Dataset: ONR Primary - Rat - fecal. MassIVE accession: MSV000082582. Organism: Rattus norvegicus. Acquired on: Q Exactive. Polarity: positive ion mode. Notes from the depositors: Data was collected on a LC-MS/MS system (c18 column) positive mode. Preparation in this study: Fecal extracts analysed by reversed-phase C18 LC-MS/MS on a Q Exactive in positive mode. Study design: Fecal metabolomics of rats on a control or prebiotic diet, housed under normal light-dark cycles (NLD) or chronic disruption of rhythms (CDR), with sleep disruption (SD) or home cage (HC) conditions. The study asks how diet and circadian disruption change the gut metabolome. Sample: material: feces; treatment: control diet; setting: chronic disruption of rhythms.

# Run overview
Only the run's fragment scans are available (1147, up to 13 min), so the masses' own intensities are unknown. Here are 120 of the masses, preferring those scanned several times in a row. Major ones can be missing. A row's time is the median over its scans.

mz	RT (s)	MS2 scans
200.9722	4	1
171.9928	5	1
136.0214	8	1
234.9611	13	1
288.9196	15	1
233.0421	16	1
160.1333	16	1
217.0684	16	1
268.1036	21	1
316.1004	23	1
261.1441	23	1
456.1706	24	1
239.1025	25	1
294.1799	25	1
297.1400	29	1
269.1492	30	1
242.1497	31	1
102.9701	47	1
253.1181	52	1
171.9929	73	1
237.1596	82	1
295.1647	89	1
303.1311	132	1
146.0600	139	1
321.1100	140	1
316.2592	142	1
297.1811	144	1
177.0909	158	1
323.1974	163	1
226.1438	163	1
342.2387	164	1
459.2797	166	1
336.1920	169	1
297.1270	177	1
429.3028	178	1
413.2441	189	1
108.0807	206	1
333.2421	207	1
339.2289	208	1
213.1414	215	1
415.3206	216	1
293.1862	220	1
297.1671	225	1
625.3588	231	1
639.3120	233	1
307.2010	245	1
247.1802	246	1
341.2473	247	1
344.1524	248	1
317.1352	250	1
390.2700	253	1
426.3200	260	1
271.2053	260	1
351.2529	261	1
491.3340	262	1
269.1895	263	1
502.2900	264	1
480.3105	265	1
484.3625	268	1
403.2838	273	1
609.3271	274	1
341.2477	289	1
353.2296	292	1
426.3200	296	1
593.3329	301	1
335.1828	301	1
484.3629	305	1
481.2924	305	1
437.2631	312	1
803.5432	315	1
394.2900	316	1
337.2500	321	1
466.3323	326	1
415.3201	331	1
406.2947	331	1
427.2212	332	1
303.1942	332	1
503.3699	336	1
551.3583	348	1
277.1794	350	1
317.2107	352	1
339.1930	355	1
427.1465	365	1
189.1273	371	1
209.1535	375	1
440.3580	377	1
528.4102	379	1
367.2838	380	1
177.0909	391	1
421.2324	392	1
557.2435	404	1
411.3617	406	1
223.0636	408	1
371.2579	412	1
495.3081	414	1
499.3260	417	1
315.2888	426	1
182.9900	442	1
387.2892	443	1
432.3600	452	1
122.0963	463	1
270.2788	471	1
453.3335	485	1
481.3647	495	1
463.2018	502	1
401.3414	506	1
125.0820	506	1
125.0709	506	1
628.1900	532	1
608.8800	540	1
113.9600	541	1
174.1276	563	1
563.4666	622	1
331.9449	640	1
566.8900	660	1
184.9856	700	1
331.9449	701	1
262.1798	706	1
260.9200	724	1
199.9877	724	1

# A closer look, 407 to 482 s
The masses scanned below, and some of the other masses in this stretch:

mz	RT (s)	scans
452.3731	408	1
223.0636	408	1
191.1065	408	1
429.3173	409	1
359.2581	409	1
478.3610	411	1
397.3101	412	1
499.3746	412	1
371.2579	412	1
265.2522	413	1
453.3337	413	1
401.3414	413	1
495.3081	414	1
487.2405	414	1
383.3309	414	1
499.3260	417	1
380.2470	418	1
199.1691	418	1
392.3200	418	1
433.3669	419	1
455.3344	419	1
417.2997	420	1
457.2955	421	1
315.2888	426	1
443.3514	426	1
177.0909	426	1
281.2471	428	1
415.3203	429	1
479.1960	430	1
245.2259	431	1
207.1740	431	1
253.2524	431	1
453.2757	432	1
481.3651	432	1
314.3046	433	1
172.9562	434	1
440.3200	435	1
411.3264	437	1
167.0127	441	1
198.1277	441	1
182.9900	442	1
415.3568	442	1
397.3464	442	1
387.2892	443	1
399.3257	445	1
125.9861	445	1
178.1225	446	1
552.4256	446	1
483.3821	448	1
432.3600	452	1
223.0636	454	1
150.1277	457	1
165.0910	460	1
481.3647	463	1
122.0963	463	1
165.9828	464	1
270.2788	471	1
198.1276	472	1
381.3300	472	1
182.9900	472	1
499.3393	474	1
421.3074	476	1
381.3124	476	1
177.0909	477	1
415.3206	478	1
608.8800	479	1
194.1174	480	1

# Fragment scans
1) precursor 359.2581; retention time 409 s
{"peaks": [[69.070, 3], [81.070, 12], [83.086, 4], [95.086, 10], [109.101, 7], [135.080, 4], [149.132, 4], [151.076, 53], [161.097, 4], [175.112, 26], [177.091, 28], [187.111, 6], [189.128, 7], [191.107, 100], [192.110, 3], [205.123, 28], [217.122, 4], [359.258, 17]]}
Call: The ion is C23H35O3+. Estimated probability 1.00.
Fragment ions:
  81.070: C6H9+
  95.086: C7H11+
  109.101: C8H13+
  151.076: C9H11O2+
  175.112: C12H15O+
  177.091: C11H13O2+
  189.128: C13H17O+
  191.107: C12H15O2+
  205.123: C13H17O2+
  359.258: precursor

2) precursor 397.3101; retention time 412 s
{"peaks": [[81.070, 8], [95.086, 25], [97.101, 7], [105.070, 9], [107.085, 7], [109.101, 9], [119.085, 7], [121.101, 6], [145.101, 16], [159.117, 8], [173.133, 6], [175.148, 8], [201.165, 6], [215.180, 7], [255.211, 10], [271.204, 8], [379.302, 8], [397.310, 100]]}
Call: The ion is C27H41O2+. Estimated probability 1.00. Likely class: Steroids and steroid derivatives.
Fragment ions:
  81.070: C6H9+
  95.086: C7H11+
  97.101: C7H13+
  105.070: C8H9+
  107.085: C8H11+
  109.101: C8H13+
  119.085: C9H11+
  121.101: C9H13+
  145.101: C11H13+
  159.117: C12H15+
  173.133: C13H17+
  175.148: C13H19+
  201.165: C15H21+
  215.180: C16H23+
  255.211: C19H27+
  397.310: precursor

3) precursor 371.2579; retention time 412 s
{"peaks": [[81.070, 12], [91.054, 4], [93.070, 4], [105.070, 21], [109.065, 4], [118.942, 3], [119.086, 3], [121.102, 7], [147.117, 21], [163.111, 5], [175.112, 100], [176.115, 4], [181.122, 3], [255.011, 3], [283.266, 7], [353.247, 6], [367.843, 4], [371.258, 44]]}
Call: The ion is C24H35O3+. Estimated probability 1.00.
Fragment ions:
  81.070: C6H9+
  105.070: C8H9+
  109.065: C7H9O+
  121.102: C9H13+
  147.117: C11H15+
  163.111: C11H15O+
  175.112: C12H15O+
  353.247: C24H33O2+ (loss of H2O)
  371.258: precursor

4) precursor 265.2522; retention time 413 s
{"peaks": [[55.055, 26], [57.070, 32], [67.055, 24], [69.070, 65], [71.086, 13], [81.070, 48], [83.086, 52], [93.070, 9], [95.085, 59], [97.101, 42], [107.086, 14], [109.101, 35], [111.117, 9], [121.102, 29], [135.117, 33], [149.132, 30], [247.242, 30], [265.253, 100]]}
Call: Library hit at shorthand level: FA 18:1 | C18H34O2 | [M+H-H2O]+. Belongs to fatty acid.
Fragment ions:
  55.055: C4H7+
  57.070: C4H9+
  67.055: C5H7+
  69.070: C5H9+
  71.086: C5H11+
  81.070: C6H9+
  83.086: C6H11+
  93.070: C7H9+
  95.085: C7H11+
  97.101: C7H13+
  107.086: C8H11+
  109.101: C8H13+
  111.117: C8H15+
  121.102: C9H13+
  135.117: C10H15+
  149.132: C11H17+
  247.242: C18H31+ (loss of H2O)
  265.253: precursor

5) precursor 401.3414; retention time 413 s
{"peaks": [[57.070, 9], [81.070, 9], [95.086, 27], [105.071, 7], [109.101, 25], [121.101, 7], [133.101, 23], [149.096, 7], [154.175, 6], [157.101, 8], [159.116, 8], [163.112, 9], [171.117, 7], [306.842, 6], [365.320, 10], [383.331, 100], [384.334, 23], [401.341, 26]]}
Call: The ion is C27H45O2+. Estimated probability 1.00.
Fragment ions:
  57.070: C4H9+
  81.070: C6H9+
  95.086: C7H11+
  105.071: C8H9+
  109.101: C8H13+
  121.101: C9H13+
  133.101: C10H13+
  149.096: C10H13O+
  157.101: C12H13+
  159.116: C12H15+
  163.112: C11H15O+
  171.117: C13H15+
  365.320: C27H41+ (loss of 2 H2O)
  383.331: C27H43O+ (loss of H2O)
  401.341: precursor

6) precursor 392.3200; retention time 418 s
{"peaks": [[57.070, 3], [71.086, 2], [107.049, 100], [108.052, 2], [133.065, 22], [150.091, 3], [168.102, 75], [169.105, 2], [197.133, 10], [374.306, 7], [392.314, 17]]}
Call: Low-mass fragments fit 107.049 C7H7O+. Formula candidates: C21H46NO3S+ 0.11. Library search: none.

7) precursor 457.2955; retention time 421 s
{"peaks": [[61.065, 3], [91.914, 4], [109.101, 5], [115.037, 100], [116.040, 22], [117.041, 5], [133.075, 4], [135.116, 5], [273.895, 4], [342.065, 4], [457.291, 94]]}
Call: Best ion formula, uncertain: C28H41O5+. This scan alone may not settle the call.

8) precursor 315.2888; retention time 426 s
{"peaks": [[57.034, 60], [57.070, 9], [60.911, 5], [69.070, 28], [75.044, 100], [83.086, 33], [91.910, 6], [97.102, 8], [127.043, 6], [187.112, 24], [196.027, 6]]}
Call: A weak lead: MG O-16:1, C19H38O3, [M+H]+. Estimated probability 0.57.
Fragment ions:
  57.034: C3H5O+
  57.070: C4H9+
  69.070: C5H9+
  75.044: C3H7O2+
  83.086: C6H11+
  97.102: C7H13+

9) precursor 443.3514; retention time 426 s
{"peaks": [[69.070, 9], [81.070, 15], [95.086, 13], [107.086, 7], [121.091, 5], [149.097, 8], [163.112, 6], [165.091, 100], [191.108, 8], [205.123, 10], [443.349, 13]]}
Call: The ion is C29H47O3+. Estimated probability 1.00. Likely class: Prenol lipids.
Fragment ions:
  69.070: C5H9+
  81.070: C6H9+
  95.086: C7H11+
  107.086: C8H11+
  149.097: C10H13O+
  163.112: C11H15O+
  165.091: C10H13O2+
  205.123: C13H17O2+
  443.349: precursor

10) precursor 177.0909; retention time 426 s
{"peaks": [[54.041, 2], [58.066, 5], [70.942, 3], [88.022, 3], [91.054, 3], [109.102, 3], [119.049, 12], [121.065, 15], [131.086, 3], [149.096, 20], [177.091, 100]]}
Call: The ion is C11H13O2+. Estimated probability 1.00.
Fragment ions:
  91.054: C7H7+ (loss of C4H6O2)
  119.049: C8H7O+ (loss of C3H6O)
  121.065: C8H9O+ (loss of C3H4O)
  131.086: C10H11+ (loss of CH2O2)
  149.096: C10H13O+ (loss of CO)
  177.091: precursor

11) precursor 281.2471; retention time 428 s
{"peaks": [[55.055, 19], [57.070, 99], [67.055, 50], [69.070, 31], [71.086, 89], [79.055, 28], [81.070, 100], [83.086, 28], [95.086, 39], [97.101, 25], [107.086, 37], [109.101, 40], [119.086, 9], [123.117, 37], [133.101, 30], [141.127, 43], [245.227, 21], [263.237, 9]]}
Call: The ion is C18H33O2+. Estimated probability 1.00. Likely class: Fatty Acyls.
Fragment ions:
  55.055: C4H7+
  57.070: C4H9+
  67.055: C5H7+
  69.070: C5H9+
  71.086: C5H11+
  79.055: C6H7+
  81.070: C6H9+
  83.086: C6H11+
  95.086: C7H11+
  97.101: C7H13+
  107.086: C8H11+
  109.101: C8H13+
  119.086: C9H11+
  123.117: C9H15+
  133.101: C10H13+
  141.127: C9H17O+
  245.227: C18H29+ (loss of 2 H2O)
  263.237: C18H31O+ (loss of H2O)

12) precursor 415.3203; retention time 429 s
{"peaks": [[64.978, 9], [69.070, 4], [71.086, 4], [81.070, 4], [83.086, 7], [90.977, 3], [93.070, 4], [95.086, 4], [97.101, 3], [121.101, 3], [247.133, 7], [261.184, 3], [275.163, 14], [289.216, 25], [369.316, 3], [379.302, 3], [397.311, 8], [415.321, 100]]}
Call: The ion is C27H43O3+. Estimated probability 0.99.
Ranked candidates for C27H42O3 [M+H]+:
  CCCCCCC(C)(C)c1cc2c(c3c1CCCO3)C1CC(O)CCC1C(C)(C)O2 (0.06)
  CCCCCCC(C)(C)c1cc(OC(C)C)c2c(c1)OC(C)(C)C1CCC(=O)CC21 (0.06)
  C=C(CCC(C)C1CCC2=C3OC(=O)C4CC(O)CCC4(C)C3CCC21C)C(C)C (0.05)
  none of these (0.83)
Fragment ions:
  69.070: C5H9+
  71.086: C5H11+
  81.070: C6H9+
  83.086: C6H11+
  93.070: C7H9+
  95.086: C7H11+
  97.101: C7H13+
  121.101: C9H13+
  247.133: C15H19O3+
  275.163: C17H23O3+
  289.216: C19H29O2+
  369.316: C26H41O+ (loss of CH2O2)
  397.311: C27H41O2+ (loss of H2O)
  415.321: precursor

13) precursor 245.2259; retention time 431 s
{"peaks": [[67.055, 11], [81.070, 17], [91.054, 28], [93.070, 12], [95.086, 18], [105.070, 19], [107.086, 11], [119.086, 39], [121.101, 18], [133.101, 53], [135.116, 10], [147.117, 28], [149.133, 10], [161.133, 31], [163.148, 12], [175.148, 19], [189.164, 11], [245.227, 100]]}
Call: The ion is C18H29+. Estimated probability 1.00.
Fragment ions:
  67.055: C5H7+
  81.070: C6H9+
  91.054: C7H7+
  93.070: C7H9+
  95.086: C7H11+
  105.070: C8H9+
  107.086: C8H11+
  119.086: C9H11+
  121.101: C9H13+
  133.101: C10H13+
  135.116: C10H15+
  147.117: C11H15+ (loss of C7H14)
  149.133: C11H17+ (loss of C7H12)
  161.133: C12H17+ (loss of C6H12)
  163.148: C12H19+ (loss of C6H10)
  175.148: C13H19+ (loss of C5H10)
  189.164: C14H21+ (loss of C4H8)
  245.227: precursor

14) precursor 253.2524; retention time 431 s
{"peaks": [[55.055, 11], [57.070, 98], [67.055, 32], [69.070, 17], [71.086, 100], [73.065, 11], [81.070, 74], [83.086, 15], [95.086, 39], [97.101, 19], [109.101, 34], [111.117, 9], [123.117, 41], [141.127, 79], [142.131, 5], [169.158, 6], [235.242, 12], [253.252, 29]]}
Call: The ion is C17H33O+. Estimated probability 1.00. Likely class: Fatty Acyls.
Fragment ions:
  55.055: C4H7+
  57.070: C4H9+
  67.055: C5H7+
  69.070: C5H9+
  71.086: C5H11+
  73.065: C4H9O+
  81.070: C6H9+
  83.086: C6H11+
  95.086: C7H11+
  97.101: C7H13+
  109.101: C8H13+
  111.117: C8H15+
  123.117: C9H15+
  141.127: C9H17O+
  169.158: C11H21O+ (loss of C6H12)
  235.242: C17H31+ (loss of H2O)
  253.252: precursor

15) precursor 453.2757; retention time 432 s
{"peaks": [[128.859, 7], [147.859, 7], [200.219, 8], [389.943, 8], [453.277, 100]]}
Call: The ion is C27H42KO3+. This ion alone may not settle the call.

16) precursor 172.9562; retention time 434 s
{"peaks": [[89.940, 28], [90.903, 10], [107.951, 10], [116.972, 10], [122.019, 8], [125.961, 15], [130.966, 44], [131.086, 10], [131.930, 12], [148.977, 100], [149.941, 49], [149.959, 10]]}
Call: Reads as inorganic or metal-containing ion. Estimated probability 0.80.

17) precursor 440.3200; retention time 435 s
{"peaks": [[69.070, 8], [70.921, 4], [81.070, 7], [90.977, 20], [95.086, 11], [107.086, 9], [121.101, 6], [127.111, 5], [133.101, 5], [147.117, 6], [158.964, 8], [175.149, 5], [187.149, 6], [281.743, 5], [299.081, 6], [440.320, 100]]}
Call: Low-mass fragments fit 147.117 C11H15+, 133.101 C10H13+, 121.101 C9H13+, 107.086 C8H11+, 95.086 C7H11+, 81.070 C6H9+, 69.070 C5H9+. No confident formula. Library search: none.

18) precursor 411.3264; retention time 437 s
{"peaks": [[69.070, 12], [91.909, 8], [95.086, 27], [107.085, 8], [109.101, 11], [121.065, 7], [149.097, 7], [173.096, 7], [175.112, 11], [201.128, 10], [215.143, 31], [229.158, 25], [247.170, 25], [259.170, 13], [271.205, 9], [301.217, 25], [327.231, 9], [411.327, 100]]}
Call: The ion is C28H43O2+. Estimated probability 0.99.
Fragment ions:
  69.070: C5H9+
  95.086: C7H11+
  107.085: C8H11+
  109.101: C8H13+
  121.065: C8H9O+
  149.097: C10H13O+
  173.096: C12H13O+
  175.112: C12H15O+
  201.128: C14H17O+
  215.143: C15H19O+
  229.158: C16H21O+
  247.170: C16H23O2+
  259.170: C17H23O2+
  271.205: C19H27O+
  301.217: C20H29O2+
  327.231: C22H31O2+ (loss of C6H12)
  411.327: precursor

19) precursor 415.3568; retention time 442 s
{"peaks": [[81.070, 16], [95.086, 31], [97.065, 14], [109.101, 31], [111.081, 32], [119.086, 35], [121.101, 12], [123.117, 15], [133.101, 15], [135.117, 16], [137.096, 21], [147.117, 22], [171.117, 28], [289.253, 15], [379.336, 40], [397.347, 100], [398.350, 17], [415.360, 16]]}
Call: Likely formula C28H46O2 ([M+H]+, ion C28H47O2+). Estimated probability 0.88. Likely class: Steroids and steroid derivatives.
Fragment ions:
  81.070: C6H9+
  95.086: C7H11+
  97.065: C6H9O+
  109.101: C8H13+
  111.081: C7H11O+
  119.086: C9H11+
  121.101: C9H13+
  123.117: C9H15+
  133.101: C10H13+
  135.117: C10H15+
  137.096: C9H13O+
  147.117: C11H15+
  171.117: C13H15+
  289.253: C20H33O+
  379.336: C28H43+ (loss of 2 H2O)
  397.347: C28H45O+ (loss of H2O)
  415.360: precursor

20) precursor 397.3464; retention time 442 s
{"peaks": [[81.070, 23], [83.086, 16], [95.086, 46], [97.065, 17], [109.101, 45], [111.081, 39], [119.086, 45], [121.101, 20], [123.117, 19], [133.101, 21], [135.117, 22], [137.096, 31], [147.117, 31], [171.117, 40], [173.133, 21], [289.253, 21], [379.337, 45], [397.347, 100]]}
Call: Comes out with scan 19, and the two masses fit one molecule, C28H46O2, as [M+H]+ there and [M+H-H2O]+ here. So this ion is probably C28H45O+.
Fragment ions:
  81.070: C6H9+
  83.086: C6H11+
  95.086: C7H11+
  97.065: C6H9O+
  109.101: C8H13+
  111.081: C7H11O+
  119.086: C9H11+
  121.101: C9H13+
  123.117: C9H15+
  133.101: C10H13+
  135.117: C10H15+
  137.096: C9H13O+
  147.117: C11H15+
  171.117: C13H15+
  173.133: C13H17+
  289.253: C20H33O+
  379.337: C28H43+ (loss of H2O)
  397.347: precursor

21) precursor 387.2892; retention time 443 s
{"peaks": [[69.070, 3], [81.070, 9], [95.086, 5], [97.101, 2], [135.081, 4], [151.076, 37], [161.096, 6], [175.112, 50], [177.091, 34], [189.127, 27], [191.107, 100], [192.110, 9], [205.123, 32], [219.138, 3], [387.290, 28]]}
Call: Best ion formula, uncertain: C25H39O3+. Estimated probability 0.89.
Fragment ions:
  81.070: C6H9+
  95.086: C7H11+
  135.081: C9H11O+
  151.076: C9H11O2+
  161.096: C11H13O+
  175.112: C12H15O+
  177.091: C11H13O2+
  189.127: C13H17O+
  191.107: C12H15O2+
  205.123: C13H17O2+
  387.290: precursor

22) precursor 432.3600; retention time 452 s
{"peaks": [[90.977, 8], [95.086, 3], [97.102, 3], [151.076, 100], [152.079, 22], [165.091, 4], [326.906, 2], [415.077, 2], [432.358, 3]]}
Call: Formula candidates: C24H51NO3P+ 0.14. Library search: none.

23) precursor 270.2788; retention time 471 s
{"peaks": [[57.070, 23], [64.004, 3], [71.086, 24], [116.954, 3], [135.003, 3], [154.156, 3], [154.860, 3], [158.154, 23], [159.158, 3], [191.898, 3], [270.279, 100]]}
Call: Likely formula C17H35NO ([M+H]+, ion C17H36NO+). Estimated probability 0.95.
Ranked candidates for C17H35NO [M+H]+:
  N,N-bis(2-ethylhexyl)formamide, CCCCC(CC)CN(C=O)CC(CC)CCCC (0.24)
  N-octylnonanamide, CCCCCCCCNC(=O)CCCCCCCC (0.06)
  N,N-dioctylformamide, CCCCCCCCN(C=O)CCCCCCCC (0.04)
  none of these (0.66)
Fragment ions:
  57.070: C4H9+
  71.086: C5H11+
  158.154: C9H20NO+
  270.279: precursor

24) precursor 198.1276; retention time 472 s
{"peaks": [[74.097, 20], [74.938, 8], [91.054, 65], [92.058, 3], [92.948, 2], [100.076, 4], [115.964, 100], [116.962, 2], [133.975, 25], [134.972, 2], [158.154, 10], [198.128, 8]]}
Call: The ion is C14H16N+. Much of the strong signal is not assigned to this ion.

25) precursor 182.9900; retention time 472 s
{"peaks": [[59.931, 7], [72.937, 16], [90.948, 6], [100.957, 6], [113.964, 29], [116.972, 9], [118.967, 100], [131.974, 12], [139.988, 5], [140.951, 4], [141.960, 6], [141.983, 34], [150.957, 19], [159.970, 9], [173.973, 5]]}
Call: Reads as inorganic or metal-containing ion. Estimated probability 0.80.

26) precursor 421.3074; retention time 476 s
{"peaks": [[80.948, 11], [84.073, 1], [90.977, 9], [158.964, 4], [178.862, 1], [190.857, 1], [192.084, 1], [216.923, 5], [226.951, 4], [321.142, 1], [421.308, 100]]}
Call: The ion is C27H42NaO2+. This ion alone may not settle the call.

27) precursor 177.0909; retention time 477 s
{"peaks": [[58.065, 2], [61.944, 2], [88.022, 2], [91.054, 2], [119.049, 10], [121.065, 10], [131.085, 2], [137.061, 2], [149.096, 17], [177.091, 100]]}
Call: The ion is C11H13O2+. Estimated probability 1.00.
Fragment ions:
  91.054: C7H7+ (loss of C4H6O2)
  119.049: C8H7O+ (loss of C3H6O)
  121.065: C8H9O+ (loss of C3H4O)
  131.085: C10H11+ (loss of CH2O2)
  149.096: C10H13O+ (loss of CO)
  177.091: precursor

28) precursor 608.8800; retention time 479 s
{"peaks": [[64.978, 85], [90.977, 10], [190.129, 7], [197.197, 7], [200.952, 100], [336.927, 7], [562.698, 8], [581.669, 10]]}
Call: Reads as inorganic or metal-containing ion. Estimated probability 0.80.

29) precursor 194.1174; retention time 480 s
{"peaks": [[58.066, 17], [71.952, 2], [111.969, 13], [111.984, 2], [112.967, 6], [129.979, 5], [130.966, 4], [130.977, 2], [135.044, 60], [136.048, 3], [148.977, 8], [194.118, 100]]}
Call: Likely formula C11H16NO2 ([M]+, ion C11H16NO2+). Estimated probability 0.75.
Ranked candidates for C11H16NO2 [M]+:
  (4-carboxyphenyl)methyl-trimethylazanium, C[N+](C)(C)Cc1ccc(C(=O)O)cc1 (0.53)
  none of these (0.47)
Fragment ions:
  58.066: C3H8N+
  135.044: C8H7O2+ (loss of C3H9N)
  194.118: precursor

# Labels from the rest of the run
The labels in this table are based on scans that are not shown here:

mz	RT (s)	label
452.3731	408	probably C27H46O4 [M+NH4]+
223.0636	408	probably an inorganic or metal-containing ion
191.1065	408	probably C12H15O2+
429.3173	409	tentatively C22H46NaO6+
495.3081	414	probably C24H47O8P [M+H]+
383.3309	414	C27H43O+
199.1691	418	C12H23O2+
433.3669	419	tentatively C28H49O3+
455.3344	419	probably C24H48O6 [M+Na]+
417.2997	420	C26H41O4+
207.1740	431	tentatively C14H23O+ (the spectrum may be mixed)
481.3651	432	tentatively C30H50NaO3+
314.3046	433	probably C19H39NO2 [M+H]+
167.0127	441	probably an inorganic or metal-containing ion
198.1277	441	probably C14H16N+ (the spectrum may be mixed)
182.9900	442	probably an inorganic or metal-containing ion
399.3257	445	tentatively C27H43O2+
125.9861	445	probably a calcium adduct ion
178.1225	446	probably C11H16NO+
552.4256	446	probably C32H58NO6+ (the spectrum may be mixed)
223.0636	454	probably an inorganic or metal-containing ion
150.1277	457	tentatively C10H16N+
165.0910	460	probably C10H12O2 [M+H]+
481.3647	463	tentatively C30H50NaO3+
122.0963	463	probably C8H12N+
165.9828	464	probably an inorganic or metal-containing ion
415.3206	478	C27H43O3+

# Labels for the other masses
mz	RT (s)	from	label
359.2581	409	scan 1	C23H35O3+
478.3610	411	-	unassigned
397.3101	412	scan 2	C27H41O2+
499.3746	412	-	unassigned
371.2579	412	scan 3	C24H35O3+
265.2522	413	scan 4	putatively FA 18:1, C18H34O2 [M+H-H2O]+
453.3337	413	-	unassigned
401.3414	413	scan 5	C27H45O2+
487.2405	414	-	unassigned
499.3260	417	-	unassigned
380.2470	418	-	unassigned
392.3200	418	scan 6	unassigned
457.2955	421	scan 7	tentatively C28H41O5+
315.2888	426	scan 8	tentatively MG O-16:1, C19H38O3 [M+H]+
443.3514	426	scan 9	C29H47O3+
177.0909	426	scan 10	C11H13O2+
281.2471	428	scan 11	C18H33O2+
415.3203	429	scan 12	C27H43O3+
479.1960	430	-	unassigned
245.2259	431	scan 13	C18H29+
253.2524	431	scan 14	C17H33O+
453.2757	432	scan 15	probably C27H42KO3+
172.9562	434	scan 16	probably an inorganic or metal-containing ion
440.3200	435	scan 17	unassigned
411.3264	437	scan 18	C28H43O2+
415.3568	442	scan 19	probably C28H46O2 [M+H]+
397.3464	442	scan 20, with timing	probably [M+H-H2O]+ of the molecule that gives 415.3568 (C28H46O2)
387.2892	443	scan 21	tentatively C25H39O3+
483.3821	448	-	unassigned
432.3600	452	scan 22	unassigned
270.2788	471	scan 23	probably C17H35NO [M+H]+
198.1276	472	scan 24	probably C14H16N+ (the spectrum may be mixed)
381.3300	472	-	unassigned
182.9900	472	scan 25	probably an inorganic or metal-containing ion
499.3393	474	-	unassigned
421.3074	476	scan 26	probably C27H42NaO2+
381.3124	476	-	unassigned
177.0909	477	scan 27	C11H13O2+
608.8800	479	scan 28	probably an inorganic or metal-containing ion
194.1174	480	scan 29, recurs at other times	probably C11H16NO2 [M]+ (perhaps background, or a peak's tail)

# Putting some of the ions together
- At 442 s, 2 masses probably come from one molecule, C28H46O2: 415.3568 [M+H]+ and 397.3464 [M+H-H2O]+.